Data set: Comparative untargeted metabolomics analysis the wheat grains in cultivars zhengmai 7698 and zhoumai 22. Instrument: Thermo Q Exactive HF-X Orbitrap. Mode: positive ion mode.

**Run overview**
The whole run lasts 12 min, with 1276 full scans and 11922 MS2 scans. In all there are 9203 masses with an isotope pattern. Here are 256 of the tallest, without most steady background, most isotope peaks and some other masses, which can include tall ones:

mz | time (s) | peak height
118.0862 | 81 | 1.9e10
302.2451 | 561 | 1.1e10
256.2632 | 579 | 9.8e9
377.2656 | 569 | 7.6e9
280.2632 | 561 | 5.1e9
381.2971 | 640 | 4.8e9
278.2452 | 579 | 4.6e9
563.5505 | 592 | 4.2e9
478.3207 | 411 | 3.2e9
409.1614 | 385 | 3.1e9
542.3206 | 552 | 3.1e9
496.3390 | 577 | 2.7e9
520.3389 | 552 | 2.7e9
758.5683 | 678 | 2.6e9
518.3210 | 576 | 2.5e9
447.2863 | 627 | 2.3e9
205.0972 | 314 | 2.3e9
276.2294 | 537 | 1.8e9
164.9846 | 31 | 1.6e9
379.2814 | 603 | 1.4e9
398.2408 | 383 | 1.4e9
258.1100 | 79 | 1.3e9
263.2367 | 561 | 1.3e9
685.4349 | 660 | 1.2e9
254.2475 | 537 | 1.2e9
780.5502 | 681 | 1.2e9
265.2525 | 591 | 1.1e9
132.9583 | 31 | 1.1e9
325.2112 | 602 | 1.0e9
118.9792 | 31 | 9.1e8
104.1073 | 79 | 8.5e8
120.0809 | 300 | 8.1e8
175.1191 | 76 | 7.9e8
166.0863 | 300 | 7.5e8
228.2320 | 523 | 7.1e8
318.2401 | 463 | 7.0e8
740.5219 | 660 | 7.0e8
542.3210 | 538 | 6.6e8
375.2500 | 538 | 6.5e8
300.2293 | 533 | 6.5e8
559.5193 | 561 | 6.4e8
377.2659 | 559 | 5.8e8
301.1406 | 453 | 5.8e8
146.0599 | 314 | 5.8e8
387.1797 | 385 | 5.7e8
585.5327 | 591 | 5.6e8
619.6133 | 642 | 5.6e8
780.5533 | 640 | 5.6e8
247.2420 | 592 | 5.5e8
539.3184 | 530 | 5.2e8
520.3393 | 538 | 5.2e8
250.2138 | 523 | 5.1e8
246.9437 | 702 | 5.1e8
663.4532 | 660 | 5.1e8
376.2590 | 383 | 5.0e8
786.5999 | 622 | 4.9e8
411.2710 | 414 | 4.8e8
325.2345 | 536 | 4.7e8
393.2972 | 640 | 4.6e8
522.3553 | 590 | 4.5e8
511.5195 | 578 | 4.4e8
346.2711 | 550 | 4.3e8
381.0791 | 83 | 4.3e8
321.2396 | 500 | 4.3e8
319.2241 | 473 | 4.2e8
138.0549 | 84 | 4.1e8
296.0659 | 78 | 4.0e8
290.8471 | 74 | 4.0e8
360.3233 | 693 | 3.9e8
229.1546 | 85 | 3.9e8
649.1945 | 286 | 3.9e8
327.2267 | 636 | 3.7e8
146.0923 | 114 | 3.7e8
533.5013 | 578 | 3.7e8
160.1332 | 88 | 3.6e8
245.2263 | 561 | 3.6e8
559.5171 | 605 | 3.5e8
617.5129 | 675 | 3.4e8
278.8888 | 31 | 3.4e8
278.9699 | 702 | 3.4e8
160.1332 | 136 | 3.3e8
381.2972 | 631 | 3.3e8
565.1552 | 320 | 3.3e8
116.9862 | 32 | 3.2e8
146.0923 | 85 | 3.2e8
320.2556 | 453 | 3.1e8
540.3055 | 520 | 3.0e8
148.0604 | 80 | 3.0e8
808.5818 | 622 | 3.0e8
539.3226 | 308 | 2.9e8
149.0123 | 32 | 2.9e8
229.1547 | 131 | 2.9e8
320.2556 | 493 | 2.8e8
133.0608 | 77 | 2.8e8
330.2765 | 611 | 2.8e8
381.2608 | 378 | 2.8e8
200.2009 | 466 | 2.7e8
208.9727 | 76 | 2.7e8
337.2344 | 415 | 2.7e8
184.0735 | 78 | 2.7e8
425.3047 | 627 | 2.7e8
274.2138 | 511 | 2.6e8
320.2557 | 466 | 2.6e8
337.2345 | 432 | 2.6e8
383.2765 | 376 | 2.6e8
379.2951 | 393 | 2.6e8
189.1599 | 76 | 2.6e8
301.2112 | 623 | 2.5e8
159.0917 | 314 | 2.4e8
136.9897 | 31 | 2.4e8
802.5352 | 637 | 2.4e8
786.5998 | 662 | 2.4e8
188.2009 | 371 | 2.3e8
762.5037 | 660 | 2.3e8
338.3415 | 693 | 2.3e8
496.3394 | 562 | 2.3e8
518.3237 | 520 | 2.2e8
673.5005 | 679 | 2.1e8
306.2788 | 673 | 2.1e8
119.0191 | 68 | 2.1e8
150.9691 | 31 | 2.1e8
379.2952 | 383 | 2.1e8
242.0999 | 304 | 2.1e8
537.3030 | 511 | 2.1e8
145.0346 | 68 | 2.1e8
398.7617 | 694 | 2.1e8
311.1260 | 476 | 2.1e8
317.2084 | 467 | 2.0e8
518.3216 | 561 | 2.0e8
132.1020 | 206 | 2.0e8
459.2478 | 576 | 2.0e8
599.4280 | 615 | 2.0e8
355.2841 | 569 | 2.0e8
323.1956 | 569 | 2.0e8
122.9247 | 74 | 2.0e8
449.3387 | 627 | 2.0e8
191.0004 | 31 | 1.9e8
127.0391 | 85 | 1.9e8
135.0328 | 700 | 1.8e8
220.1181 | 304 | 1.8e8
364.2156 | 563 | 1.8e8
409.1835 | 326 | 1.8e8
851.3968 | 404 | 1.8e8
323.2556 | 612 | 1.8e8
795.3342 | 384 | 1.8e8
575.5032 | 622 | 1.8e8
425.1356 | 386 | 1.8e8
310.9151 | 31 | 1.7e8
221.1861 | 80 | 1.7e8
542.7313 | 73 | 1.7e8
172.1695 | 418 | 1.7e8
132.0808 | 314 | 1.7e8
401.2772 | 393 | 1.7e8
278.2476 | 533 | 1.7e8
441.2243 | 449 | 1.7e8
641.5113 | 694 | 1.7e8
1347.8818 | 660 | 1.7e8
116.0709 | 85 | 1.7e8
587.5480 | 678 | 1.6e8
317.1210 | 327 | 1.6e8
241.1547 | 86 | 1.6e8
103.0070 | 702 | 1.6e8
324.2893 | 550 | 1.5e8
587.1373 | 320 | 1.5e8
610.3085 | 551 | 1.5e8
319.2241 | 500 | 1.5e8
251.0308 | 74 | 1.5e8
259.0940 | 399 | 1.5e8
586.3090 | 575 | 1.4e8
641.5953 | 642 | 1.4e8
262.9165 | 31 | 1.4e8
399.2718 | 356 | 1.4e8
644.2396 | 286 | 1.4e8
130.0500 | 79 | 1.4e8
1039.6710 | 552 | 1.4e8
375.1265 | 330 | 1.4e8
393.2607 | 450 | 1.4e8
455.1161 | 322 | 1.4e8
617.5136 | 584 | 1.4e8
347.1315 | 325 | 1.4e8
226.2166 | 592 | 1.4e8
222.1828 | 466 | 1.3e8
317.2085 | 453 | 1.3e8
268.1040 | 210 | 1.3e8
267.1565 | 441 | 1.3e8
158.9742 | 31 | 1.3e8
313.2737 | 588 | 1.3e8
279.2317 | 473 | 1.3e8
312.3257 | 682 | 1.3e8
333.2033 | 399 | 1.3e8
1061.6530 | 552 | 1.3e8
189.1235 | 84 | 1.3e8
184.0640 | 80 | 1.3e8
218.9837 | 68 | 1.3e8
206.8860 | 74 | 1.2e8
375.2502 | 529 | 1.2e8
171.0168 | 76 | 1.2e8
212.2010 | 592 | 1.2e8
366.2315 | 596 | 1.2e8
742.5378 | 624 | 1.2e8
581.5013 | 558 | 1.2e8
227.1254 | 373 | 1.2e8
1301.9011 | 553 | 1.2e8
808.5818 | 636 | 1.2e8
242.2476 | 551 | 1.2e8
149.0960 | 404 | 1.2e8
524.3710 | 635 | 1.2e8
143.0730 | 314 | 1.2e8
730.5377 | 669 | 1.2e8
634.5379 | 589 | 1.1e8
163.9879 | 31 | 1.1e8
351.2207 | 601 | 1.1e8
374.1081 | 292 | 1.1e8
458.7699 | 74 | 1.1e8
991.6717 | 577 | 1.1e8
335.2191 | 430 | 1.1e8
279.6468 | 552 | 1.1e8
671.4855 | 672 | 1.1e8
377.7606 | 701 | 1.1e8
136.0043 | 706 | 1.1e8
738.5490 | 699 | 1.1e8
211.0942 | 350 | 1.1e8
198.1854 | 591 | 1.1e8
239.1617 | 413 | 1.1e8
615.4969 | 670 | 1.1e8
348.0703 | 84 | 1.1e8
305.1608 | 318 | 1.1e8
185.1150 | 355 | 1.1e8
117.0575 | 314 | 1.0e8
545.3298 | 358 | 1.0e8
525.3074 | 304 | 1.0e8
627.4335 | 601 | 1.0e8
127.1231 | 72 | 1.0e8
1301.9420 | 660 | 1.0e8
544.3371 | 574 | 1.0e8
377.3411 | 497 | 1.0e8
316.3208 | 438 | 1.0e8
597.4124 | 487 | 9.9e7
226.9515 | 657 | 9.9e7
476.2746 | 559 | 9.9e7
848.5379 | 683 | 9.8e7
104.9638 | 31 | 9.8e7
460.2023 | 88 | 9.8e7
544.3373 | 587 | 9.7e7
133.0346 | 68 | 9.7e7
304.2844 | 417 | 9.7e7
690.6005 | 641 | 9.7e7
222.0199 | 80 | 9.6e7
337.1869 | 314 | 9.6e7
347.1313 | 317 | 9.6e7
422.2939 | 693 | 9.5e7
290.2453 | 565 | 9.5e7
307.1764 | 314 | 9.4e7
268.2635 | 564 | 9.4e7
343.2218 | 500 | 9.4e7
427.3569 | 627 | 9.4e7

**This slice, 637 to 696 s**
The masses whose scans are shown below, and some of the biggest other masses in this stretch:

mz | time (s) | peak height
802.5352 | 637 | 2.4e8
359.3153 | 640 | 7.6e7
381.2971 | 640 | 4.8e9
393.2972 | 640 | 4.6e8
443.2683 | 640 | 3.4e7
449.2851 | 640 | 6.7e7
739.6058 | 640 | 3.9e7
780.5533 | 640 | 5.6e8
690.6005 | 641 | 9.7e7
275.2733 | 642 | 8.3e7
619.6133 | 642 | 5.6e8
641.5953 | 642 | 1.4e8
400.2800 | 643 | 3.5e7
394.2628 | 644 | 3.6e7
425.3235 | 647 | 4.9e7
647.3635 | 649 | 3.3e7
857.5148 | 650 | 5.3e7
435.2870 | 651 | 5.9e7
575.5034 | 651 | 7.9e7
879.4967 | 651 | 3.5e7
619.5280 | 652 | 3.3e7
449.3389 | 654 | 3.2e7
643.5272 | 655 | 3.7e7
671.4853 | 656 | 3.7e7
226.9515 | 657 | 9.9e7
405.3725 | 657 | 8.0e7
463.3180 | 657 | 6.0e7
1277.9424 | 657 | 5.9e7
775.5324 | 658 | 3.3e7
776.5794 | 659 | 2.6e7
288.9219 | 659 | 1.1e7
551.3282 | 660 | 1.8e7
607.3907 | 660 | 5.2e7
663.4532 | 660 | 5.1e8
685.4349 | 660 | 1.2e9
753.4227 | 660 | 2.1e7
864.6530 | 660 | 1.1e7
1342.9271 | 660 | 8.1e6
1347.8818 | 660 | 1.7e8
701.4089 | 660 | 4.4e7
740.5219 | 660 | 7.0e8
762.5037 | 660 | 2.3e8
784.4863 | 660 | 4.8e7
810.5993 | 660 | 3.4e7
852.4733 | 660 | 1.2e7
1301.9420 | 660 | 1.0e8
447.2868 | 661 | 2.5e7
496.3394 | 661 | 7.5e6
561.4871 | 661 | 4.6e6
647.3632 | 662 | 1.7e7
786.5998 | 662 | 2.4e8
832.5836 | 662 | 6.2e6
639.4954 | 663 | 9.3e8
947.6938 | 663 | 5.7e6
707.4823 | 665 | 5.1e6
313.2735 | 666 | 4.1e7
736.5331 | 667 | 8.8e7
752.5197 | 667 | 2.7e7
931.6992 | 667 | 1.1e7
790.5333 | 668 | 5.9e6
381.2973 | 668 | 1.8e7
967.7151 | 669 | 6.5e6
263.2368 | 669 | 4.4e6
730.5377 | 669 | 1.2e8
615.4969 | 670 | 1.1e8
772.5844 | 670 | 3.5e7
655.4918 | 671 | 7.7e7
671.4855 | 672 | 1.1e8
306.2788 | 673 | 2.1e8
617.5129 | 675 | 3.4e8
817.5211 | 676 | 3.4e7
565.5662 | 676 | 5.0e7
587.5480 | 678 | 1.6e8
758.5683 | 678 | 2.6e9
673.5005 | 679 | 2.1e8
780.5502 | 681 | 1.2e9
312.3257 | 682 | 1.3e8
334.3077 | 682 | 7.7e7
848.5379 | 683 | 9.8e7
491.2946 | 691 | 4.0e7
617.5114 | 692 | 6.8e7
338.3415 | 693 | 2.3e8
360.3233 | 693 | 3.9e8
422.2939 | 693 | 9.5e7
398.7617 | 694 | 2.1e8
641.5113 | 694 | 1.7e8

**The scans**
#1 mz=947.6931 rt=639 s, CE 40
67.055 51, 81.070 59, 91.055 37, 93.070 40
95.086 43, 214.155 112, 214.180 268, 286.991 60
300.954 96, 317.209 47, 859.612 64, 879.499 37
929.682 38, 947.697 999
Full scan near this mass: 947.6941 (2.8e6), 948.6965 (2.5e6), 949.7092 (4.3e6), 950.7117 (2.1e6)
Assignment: By mass alone: 95.086 C7H11+, 93.070 C7H9+, 91.055 C7H7+, 81.070 C6H9+, 67.055 C5H7+.

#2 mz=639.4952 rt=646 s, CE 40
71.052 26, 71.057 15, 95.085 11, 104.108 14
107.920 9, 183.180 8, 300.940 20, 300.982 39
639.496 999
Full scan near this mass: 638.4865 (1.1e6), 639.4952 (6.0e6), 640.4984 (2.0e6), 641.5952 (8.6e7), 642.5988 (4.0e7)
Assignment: Tentative composition C39H68NaO5+. Another ion of the same compound would help confirm this.

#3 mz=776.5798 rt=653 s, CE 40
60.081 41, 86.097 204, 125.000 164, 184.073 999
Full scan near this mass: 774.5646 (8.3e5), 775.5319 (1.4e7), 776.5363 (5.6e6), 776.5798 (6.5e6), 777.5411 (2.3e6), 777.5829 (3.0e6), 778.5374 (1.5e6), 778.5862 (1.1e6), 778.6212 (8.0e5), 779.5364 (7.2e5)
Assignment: C42H83NO9P+; most likely C42H82NO9P as [M+H]+. No structure assigned. Confidence 0.85. Likely class: Glycerophospholipids.
Peak formulas, by exact mass: 60.081 C3H10N+; 86.097 C5H12N+; 125.000 C2H6O4P+; 184.073 C5H15NO4P+

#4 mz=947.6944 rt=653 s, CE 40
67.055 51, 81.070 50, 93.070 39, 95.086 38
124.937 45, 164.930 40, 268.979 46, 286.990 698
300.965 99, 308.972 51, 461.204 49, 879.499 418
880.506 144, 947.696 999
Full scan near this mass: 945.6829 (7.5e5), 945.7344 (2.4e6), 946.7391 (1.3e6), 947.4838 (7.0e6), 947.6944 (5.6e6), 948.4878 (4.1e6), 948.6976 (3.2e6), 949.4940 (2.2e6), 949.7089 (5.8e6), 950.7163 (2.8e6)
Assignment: By mass alone: 95.086 C7H11+, 93.070 C7H9+, 81.070 C6H9+, 67.055 C5H7+. The spectrum may be mixed.

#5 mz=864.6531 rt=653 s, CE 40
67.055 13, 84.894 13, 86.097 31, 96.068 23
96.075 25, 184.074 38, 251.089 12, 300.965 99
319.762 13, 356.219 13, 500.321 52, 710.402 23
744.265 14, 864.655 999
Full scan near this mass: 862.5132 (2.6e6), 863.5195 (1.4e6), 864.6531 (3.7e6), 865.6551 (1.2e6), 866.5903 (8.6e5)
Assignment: By mass alone: 86.097 C5H12N+, 67.055 C5H7+.

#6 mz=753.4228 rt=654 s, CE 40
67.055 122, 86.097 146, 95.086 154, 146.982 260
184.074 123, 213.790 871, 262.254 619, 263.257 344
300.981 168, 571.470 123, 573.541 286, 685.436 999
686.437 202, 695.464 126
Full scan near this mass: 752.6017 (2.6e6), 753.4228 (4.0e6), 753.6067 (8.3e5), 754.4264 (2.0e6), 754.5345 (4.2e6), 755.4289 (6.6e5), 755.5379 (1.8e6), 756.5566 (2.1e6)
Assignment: By mass alone: 95.086 C7H11+, 86.097 C5H12N+, 67.055 C5H7+.

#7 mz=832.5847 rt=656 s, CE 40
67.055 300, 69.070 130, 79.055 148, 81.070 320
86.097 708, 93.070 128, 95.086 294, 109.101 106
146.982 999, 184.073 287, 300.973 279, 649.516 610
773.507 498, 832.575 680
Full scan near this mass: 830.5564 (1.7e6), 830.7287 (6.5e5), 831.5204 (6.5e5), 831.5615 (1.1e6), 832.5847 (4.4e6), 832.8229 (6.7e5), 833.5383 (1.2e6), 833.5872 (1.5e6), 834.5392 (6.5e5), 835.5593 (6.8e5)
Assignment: By mass alone: 109.101 C8H13+, 95.086 C7H11+, 93.070 C7H9+, 86.097 C5H12N+, 81.070 C6H9+, 79.055 C6H7+, 69.070 C5H9+, 67.055 C5H7+. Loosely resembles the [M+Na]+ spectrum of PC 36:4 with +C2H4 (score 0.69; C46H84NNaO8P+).

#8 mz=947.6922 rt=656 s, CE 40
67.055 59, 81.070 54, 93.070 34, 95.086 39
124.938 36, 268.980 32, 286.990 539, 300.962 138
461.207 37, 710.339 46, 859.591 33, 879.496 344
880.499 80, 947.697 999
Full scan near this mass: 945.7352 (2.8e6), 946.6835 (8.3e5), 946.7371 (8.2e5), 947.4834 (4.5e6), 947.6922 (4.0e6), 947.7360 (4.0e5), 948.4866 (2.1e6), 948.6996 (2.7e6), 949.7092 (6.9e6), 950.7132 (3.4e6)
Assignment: By mass alone: 95.086 C7H11+, 93.070 C7H9+, 81.070 C6H9+, 67.055 C5H7+. The spectrum may be mixed.

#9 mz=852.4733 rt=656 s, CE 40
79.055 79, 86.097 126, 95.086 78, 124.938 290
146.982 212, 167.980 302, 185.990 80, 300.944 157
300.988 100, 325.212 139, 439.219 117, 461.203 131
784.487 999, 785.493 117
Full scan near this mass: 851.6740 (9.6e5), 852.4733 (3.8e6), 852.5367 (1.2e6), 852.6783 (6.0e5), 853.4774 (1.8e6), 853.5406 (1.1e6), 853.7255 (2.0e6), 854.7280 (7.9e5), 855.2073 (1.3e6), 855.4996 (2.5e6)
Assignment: By mass alone: 95.086 C7H11+, 86.097 C5H12N+, 79.055 C6H7+.

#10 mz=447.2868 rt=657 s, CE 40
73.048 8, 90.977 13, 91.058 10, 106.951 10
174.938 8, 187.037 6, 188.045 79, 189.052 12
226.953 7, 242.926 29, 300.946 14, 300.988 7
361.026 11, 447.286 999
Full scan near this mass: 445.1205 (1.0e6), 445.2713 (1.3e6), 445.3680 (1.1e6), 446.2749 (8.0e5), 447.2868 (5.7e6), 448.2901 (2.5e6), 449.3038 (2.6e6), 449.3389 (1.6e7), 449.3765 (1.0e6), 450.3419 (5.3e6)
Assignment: Tentative composition C28H40NaO3+.

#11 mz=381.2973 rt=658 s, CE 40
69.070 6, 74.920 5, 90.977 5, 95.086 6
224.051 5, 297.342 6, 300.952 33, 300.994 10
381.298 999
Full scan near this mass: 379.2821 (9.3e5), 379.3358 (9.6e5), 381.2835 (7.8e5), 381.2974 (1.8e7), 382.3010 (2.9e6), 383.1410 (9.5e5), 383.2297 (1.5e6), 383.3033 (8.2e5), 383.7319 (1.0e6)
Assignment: The ion is C21H42NaO4+. Another ion of the same compound would help confirm this.

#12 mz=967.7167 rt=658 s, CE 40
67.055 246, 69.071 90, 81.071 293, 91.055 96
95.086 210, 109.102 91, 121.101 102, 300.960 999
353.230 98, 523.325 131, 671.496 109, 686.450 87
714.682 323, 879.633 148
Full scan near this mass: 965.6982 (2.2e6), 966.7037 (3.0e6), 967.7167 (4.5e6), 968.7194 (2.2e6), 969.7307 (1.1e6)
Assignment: By mass alone: 121.101 C9H13+, 109.102 C8H13+, 95.086 C7H11+, 81.071 C6H9+, 69.071 C5H9+, 67.055 C5H7+.

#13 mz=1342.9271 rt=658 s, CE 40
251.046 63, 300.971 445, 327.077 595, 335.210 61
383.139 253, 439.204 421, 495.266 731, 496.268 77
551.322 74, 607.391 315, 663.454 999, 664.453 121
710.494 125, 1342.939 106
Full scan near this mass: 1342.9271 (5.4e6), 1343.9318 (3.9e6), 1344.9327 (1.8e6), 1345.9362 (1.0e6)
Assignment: The ion is C84H130NO8P2+. Another ion of the same compound would help confirm this. Confidence 0.97.
Peak formulas, by exact mass: 327.077 C11H21O7P2+; 383.139 C15H29O7P2+; 1342.939 C84H130NO8P2+ (precursor)

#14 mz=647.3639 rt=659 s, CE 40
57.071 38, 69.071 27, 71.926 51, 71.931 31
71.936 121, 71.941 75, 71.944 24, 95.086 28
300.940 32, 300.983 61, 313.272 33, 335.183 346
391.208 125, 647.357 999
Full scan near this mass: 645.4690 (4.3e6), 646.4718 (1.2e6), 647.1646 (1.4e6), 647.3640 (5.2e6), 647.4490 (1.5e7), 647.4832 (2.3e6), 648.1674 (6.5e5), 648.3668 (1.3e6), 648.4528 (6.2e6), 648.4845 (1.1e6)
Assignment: By mass alone: 95.086 C7H11+, 69.071 C5H9+, 57.071 C4H9+. The spectrum may be mixed.

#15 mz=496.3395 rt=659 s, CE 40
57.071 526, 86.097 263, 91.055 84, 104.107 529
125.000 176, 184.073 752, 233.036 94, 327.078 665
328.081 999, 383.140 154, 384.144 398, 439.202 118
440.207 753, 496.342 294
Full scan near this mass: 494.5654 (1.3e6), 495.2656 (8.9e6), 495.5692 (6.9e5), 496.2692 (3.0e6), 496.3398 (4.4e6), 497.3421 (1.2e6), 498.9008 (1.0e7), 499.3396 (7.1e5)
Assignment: Lipid: LPC 16:0 (C24H50NO7P, [M+H]+).
Peak formulas, by exact mass: 57.071 C4H9+; 86.097 C5H12N+; 91.055 C7H7+; 104.107 C5H14NO+; 125.000 C2H6O4P+; 184.073 C5H15NO4P+; 496.342 C24H51NO7P+ (precursor)

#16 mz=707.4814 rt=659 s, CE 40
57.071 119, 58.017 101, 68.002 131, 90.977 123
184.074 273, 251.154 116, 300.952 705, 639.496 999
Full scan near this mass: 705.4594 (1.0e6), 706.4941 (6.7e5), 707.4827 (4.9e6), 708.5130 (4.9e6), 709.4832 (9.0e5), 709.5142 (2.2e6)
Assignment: By mass alone: 57.071 C4H9+. Formula candidates: C35H73NaO10P+ 0.19.

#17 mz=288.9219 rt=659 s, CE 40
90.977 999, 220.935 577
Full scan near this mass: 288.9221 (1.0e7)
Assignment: Likely inorganic or metal-containing ion. A better scan would help confirm this. Confidence 0.78.

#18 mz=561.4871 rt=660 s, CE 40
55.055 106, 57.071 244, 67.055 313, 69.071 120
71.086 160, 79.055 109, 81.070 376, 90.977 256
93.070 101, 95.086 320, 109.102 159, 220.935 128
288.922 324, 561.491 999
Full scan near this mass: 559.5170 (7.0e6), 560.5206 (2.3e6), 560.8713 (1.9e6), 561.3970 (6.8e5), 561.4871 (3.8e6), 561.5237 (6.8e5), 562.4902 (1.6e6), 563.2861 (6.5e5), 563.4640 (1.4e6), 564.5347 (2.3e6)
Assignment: Tentative composition C36H65O4+.
Peak formulas, by exact mass: 55.055 C4H7+; 57.071 C4H9+; 67.055 C5H7+; 69.071 C5H9+; 71.086 C5H11+; 79.055 C6H7+; 81.070 C6H9+; 93.070 C7H9+; 95.086 C7H11+; 109.102 C8H13+; 561.491 C36H65O4+ (precursor)

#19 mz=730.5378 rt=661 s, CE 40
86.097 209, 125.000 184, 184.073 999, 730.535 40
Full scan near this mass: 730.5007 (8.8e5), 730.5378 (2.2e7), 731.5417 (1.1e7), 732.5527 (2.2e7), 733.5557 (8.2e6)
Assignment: phosphatidylcholine; PC 32:2; C40H76NO8P; [M+H]+.
Peak formulas, by exact mass: 86.097 C5H12N+; 125.000 C2H6O4P+; 184.073 C5H15NO4P+; 730.535 C40H77NO8P+ (precursor)

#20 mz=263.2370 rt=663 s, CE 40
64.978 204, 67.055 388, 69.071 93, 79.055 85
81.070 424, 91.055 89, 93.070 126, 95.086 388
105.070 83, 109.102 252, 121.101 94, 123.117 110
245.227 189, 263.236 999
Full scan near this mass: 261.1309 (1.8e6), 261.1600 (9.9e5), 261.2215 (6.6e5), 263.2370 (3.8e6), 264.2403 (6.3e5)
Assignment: The ion is C18H31O+. Confidence 1.00.
Peak formulas, by exact mass: 67.055 C5H7+; 69.071 C5H9+; 79.055 C6H7+; 81.070 C6H9+; 91.055 C7H7+; 93.070 C7H9+; 95.086 C7H11+; 105.070 C8H9+; 109.102 C8H13+; 121.101 C9H13+; 123.117 C9H15+; 245.227 C18H29+; 263.236 C18H31O+ (precursor)

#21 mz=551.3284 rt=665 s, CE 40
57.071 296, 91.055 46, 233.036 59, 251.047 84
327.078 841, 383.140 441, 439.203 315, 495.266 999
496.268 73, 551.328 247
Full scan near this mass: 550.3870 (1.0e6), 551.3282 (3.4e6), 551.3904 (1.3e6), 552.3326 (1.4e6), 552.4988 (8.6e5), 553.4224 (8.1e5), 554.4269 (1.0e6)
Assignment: The ion is C34H48O4P+. Confidence 0.99.
Peak formulas, by exact mass: 57.071 C4H9+; 91.055 C7H7+; 233.036 C12H10O3P+; 251.047 C12H12O4P+; 327.078 C18H16O4P+; 383.140 C22H24O4P+; 439.203 C26H32O4P+; 495.266 C30H40O4P+; 551.328 C34H48O4P+ (precursor)

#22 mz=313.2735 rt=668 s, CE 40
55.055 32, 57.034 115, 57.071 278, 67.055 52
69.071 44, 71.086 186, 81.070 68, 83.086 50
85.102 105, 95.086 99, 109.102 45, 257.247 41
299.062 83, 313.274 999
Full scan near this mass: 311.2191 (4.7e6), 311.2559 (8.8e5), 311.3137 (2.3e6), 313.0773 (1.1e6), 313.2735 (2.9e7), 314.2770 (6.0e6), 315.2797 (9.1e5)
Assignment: The ion is C19H37O3+. May be an in-source fragment. Confidence 1.00.
Peak formulas, by exact mass: 55.055 C4H7+; 57.034 C3H5O+; 57.071 C4H9+; 67.055 C5H7+; 69.071 C5H9+; 71.086 C5H11+; 81.070 C6H9+; 83.086 C6H11+; 85.102 C6H13+; 95.086 C7H11+; 109.102 C8H13+; 313.274 C19H37O3+ (precursor)

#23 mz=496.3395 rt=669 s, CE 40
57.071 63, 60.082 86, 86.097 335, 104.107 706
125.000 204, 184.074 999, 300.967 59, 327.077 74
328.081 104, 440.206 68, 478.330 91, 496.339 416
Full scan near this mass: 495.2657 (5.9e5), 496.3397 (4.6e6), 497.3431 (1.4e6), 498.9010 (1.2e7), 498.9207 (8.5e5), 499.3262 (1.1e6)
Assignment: LPC 16:0, C24H50NO7P, [M+H]+; lysophosphatidylcholine by its class-specific fragments.
Peak formulas, by exact mass: 57.071 C4H9+; 60.082 C3H10N+; 86.097 C5H12N+; 104.107 C5H14NO+; 125.000 C2H6O4P+; 184.074 C5H15NO4P+; 478.330 C24H49NO6P+; 496.339 C24H51NO7P+ (precursor)

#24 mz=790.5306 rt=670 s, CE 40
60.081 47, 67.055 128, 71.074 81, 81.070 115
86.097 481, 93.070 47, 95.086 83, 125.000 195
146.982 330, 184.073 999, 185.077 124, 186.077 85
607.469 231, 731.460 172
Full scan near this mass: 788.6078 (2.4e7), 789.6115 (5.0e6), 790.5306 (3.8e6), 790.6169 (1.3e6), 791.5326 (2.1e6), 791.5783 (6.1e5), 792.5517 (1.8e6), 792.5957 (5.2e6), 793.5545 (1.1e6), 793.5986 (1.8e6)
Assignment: Neutral losses: C3H9N to 731.460. By mass alone: 95.086 C7H11+, 86.097 C5H12N+, 81.070 C6H9+, 67.055 C5H7+.

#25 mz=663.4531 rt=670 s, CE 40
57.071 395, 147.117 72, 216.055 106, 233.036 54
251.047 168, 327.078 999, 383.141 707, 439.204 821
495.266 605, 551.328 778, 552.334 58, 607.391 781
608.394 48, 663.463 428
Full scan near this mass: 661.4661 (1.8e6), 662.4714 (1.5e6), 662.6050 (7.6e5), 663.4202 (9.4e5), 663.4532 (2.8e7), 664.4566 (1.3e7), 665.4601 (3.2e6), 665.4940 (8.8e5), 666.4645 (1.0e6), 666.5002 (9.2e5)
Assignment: Formula C42H63O4P, ion [M+H]+. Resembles Tris(2,4-di-tert-butylphenyl)phosphate (CC(C)(C)c1ccc(OP(=O)(Oc2ccc(C(C)(C)C)cc2C(C)(C)C)Oc2ccc(C(C)(C)C)cc2C(C)(C)C)c(C(C)(C)C)c1) but not peak for peak; possibly an isomer.
Peak formulas, by exact mass: 327.078 C18H16O4P+; 383.141 C22H24O4P+; 439.204 C26H32O4P+; 495.266 C30H40O4P+; 551.328 C34H48O4P+; 607.391 C38H56O4P+; 663.463 C42H64O4P+ (precursor)

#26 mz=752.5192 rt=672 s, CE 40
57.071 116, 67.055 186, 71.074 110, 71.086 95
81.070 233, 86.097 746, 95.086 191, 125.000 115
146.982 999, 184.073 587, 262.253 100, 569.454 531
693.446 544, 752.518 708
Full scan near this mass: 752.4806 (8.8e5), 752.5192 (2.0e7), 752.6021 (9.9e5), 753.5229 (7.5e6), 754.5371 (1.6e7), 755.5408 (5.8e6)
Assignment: Comes out with scan 19, and together they fit one molecule, C40H76NO8P, as [M+H]+ there and [M+Na]+ here. That would make the ion C40H76NNaO8P+.
Peak formulas, by exact mass: 67.055 C5H7+; 71.086 C5H11+; 81.070 C6H9+; 86.097 C5H12N+; 95.086 C7H11+; 146.982 C2H5NaO4P+; 693.446 C37H67NaO8P+; 752.518 C40H76NNaO8P+ (precursor)

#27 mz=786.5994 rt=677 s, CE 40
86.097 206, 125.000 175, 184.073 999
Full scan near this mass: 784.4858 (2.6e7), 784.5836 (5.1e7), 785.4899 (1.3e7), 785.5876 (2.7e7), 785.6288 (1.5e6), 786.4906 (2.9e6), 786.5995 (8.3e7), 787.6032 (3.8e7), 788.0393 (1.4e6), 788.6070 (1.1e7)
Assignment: Lipid: PC 36:2 (C44H84NO8P, [M+H]+).
Peak formulas, by exact mass: 86.097 C5H12N+; 125.000 C2H6O4P+; 184.073 C5H15NO4P+

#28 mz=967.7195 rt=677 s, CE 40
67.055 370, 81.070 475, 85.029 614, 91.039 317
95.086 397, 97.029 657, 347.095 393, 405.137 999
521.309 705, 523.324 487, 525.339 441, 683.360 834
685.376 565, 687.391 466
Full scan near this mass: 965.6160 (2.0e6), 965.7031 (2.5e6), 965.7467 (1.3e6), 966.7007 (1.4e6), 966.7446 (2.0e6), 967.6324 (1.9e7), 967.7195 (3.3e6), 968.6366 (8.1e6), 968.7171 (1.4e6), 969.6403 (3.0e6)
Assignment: By mass alone: 97.029 C5H5O2+, 95.086 C7H11+, 91.039 C3H7O3+, 85.029 C4H5O2+, 81.070 C6H9+, 67.055 C5H7+. The spectrum may be mixed.

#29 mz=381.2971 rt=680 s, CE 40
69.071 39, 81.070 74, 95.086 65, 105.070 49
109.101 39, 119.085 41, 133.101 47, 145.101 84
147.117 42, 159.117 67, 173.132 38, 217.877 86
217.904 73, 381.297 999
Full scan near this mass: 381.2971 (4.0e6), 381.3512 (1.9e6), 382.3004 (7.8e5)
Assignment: Tentative composition C21H42NaO4+. This spectrum alone may not be enough to confirm it. Confidence 0.57.
Peak formulas, by exact mass: 69.071 C5H9+; 81.070 C6H9+; 95.086 C7H11+; 105.070 C8H9+; 109.101 C8H13+; 119.085 C9H11+; 133.101 C10H13+; 145.101 C11H13+; 147.117 C11H15+; 159.117 C12H15+; 173.132 C13H17+; 381.297 C21H42NaO4+ (precursor)

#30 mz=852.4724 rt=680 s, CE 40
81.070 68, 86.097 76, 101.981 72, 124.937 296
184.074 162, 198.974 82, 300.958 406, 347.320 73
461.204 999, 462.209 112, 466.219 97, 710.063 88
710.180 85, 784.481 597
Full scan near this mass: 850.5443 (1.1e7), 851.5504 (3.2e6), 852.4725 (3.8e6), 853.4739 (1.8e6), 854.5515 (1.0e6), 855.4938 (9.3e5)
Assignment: By mass alone: 86.097 C5H12N+, 81.070 C6H9+.

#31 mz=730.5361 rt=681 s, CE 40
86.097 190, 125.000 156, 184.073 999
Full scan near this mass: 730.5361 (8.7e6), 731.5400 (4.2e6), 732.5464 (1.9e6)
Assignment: Level 3: PC 32:2 | C40H76NO8P | [M+H]+.
Peak formulas, by exact mass: 86.097 C5H12N+; 125.000 C2H6O4P+; 184.073 C5H15NO4P+

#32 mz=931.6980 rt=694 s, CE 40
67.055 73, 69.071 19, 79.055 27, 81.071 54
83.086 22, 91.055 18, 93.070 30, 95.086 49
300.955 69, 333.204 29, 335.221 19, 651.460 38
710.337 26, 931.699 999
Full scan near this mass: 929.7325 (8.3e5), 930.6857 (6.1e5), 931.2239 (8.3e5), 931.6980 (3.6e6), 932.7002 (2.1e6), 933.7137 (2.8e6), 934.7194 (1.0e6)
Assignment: Tentative composition C57H96NaO8+. Confidence 0.58.
Peak formulas, by exact mass: 67.055 C5H7+; 69.071 C5H9+; 79.055 C6H7+; 81.071 C6H9+; 83.086 C6H11+; 91.055 C7H7+; 93.070 C7H9+; 95.086 C7H11+; 333.204 C18H30NaO4+; 335.221 C18H32NaO4+; 651.460 C39H64NaO6+; 931.699 C57H96NaO8+ (precursor)

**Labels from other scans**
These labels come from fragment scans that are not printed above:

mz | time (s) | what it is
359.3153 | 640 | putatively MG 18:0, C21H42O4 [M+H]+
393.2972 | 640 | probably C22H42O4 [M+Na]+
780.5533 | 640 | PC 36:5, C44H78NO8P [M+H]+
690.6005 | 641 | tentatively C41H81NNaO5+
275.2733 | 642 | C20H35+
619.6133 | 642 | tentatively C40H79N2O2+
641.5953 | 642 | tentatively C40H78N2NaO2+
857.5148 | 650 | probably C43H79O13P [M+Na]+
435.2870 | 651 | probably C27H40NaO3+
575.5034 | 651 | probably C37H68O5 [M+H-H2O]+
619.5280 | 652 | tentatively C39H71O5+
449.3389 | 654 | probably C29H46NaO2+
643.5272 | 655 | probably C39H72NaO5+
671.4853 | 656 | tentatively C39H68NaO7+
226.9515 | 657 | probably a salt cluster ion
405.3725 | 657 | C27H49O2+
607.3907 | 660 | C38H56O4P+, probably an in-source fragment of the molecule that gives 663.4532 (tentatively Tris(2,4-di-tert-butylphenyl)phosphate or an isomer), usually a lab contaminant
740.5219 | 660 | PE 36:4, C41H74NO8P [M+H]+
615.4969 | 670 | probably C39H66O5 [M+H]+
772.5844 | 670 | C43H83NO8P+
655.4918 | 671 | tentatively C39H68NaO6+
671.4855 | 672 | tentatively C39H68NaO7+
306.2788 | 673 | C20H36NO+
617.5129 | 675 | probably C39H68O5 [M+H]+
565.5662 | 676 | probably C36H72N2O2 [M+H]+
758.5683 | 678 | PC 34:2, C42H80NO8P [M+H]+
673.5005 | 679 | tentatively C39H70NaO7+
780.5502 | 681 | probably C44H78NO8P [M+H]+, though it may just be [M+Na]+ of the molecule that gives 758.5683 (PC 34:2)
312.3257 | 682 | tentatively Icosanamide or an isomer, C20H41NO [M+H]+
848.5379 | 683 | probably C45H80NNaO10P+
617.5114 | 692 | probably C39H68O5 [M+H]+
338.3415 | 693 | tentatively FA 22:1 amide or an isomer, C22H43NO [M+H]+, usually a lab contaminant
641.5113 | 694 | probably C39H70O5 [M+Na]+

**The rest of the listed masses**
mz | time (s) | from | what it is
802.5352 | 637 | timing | probably [M+Na]+ of the molecule that gives 780.5533 (PC 36:5)
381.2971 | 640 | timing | probably [M+Na]+ of the molecule that gives 359.3153 (putatively MG 18:0)
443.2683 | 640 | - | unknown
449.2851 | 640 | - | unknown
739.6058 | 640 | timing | probably [2M+Na]+ of the molecule that gives 359.3153 (putatively MG 18:0)
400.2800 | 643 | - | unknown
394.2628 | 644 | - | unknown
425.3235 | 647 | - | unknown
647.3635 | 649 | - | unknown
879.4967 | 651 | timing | probably [M+2Na-H]+ of the molecule that gives 857.5148 (C43H79O13P)
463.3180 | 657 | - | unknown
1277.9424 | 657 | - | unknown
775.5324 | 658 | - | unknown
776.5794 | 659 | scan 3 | probably C42H82NO9P [M+H]+
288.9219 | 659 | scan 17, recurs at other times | probably an inorganic or metal-containing ion (perhaps background, or a peak's tail)
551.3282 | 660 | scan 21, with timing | C34H48O4P+, probably an in-source fragment of the molecule that gives 663.4532 (tentatively Tris(2,4-di-tert-butylphenyl)phosphate or an isomer), usually a lab contaminant
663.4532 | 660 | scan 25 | tentatively Tris(2,4-di-tert-butylphenyl)phosphate or an isomer, C42H63O4P [M+H]+, usually a lab contaminant
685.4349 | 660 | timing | probably [M+Na]+ of the molecule that gives 663.4532 (tentatively Tris(2,4-di-tert-butylphenyl)phosphate or an isomer), usually a lab contaminant
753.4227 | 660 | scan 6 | unknown
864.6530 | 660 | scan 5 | unknown
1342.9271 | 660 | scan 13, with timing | probably [2M+NH4]+ of the molecule that gives 663.4532 (tentatively Tris(2,4-di-tert-butylphenyl)phosphate or an isomer), usually a lab contaminant
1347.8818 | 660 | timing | probably [2M+Na]+ of the molecule that gives 663.4532 (tentatively Tris(2,4-di-tert-butylphenyl)phosphate or an isomer), usually a lab contaminant
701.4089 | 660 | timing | probably [M+K]+ of the molecule that gives 663.4532 (tentatively Tris(2,4-di-tert-butylphenyl)phosphate or an isomer), usually a lab contaminant
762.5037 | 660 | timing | probably [M+Na]+ of the molecule that gives 740.5219 (PE 36:4)
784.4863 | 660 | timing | probably [M+2Na-H]+ of the molecule that gives 740.5219 (PE 36:4)
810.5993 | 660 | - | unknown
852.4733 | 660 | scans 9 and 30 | unknown
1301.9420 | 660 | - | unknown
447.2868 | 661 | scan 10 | tentatively C28H40NaO3+
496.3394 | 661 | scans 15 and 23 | LPC 16:0, C24H50NO7P [M+H]+
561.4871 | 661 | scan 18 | tentatively C36H65O4+
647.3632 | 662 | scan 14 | unknown
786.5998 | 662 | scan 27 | PC 36:2, C44H84NO8P [M+H]+
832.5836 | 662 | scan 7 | unknown
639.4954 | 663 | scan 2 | tentatively C39H68NaO5+
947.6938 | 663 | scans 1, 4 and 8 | unknown
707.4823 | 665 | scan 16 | unknown
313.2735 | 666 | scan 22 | C19H37O3+
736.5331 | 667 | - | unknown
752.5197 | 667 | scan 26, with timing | probably [M+Na]+ of the molecule that gives 730.5377 (PC 32:2)
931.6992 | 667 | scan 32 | tentatively C57H96NaO8+
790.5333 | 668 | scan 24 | unknown
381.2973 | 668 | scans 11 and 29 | probably C21H42NaO4+
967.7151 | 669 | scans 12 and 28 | unknown
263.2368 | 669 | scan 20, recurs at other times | C18H31O+ (perhaps background, or a peak's tail)
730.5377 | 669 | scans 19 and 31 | PC 32:2, C40H76NO8P [M+H]+
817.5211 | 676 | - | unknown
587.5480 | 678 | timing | probably [M+Na]+ of the molecule that gives 565.5662 (C36H72N2O2)
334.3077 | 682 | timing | probably [M+Na]+ of the molecule that gives 312.3257 (tentatively Icosanamide or an isomer)
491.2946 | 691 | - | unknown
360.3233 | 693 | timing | probably [M+Na]+ of the molecule that gives 338.3415 (tentatively FA 22:1 amide or an isomer), usually a lab contaminant
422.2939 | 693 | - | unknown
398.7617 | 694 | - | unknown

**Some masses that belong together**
- At 640 s, 2 masses probably come from one molecule, PC 36:5 (C44H78NO8P): 780.5533 [M+H]+ and 802.5352 [M+Na]+.
- At 640 s, 3 masses probably come from one molecule, putatively MG 18:0 (C21H42O4): 359.3153 [M+H]+, 381.2971 [M+Na]+ and 739.6058 [2M+Na]+.
- At 650 s, 2 masses probably come from one molecule, C43H79O13P: 857.5148 [M+Na]+ and 879.4967 [M+2Na-H]+.
- At 660 s, 7 masses probably come from one molecule, tentatively Tris(2,4-di-tert-butylphenyl)phosphate or an isomer (C42H63O4P), usually a lab contaminant: 663.4532 [M+H]+, 685.4349 [M+Na]+, 701.4089 [M+K]+, 1347.8818 [2M+Na]+, 1342.9271 [2M+NH4]+, 551.3282 fragment and 607.3907 fragment.
- At 660 s, 3 masses probably come from one molecule, PE 36:4 (C41H74NO8P): 740.5219 [M+H]+, 762.5037 [M+Na]+ and 784.4863 [M+2Na-H]+.
- At 669 s, 2 masses probably come from one molecule, PC 32:2 (C40H76NO8P): 730.5377 [M+H]+ and 752.5197 [M+Na]+.
- At 676 s, 2 masses probably come from one molecule, C36H72N2O2: 565.5662 [M+H]+ and 587.5480 [M+Na]+.
- At 682 s, 2 masses probably come from one molecule, tentatively Icosanamide or an isomer (C20H41NO): 312.3257 [M+H]+ and 334.3077 [M+Na]+.
- At 693 s, 2 masses probably come from one molecule, tentatively FA 22:1 amide or an isomer (C22H43NO), usually a lab contaminant: 338.3415 [M+H]+ and 360.3233 [M+Na]+.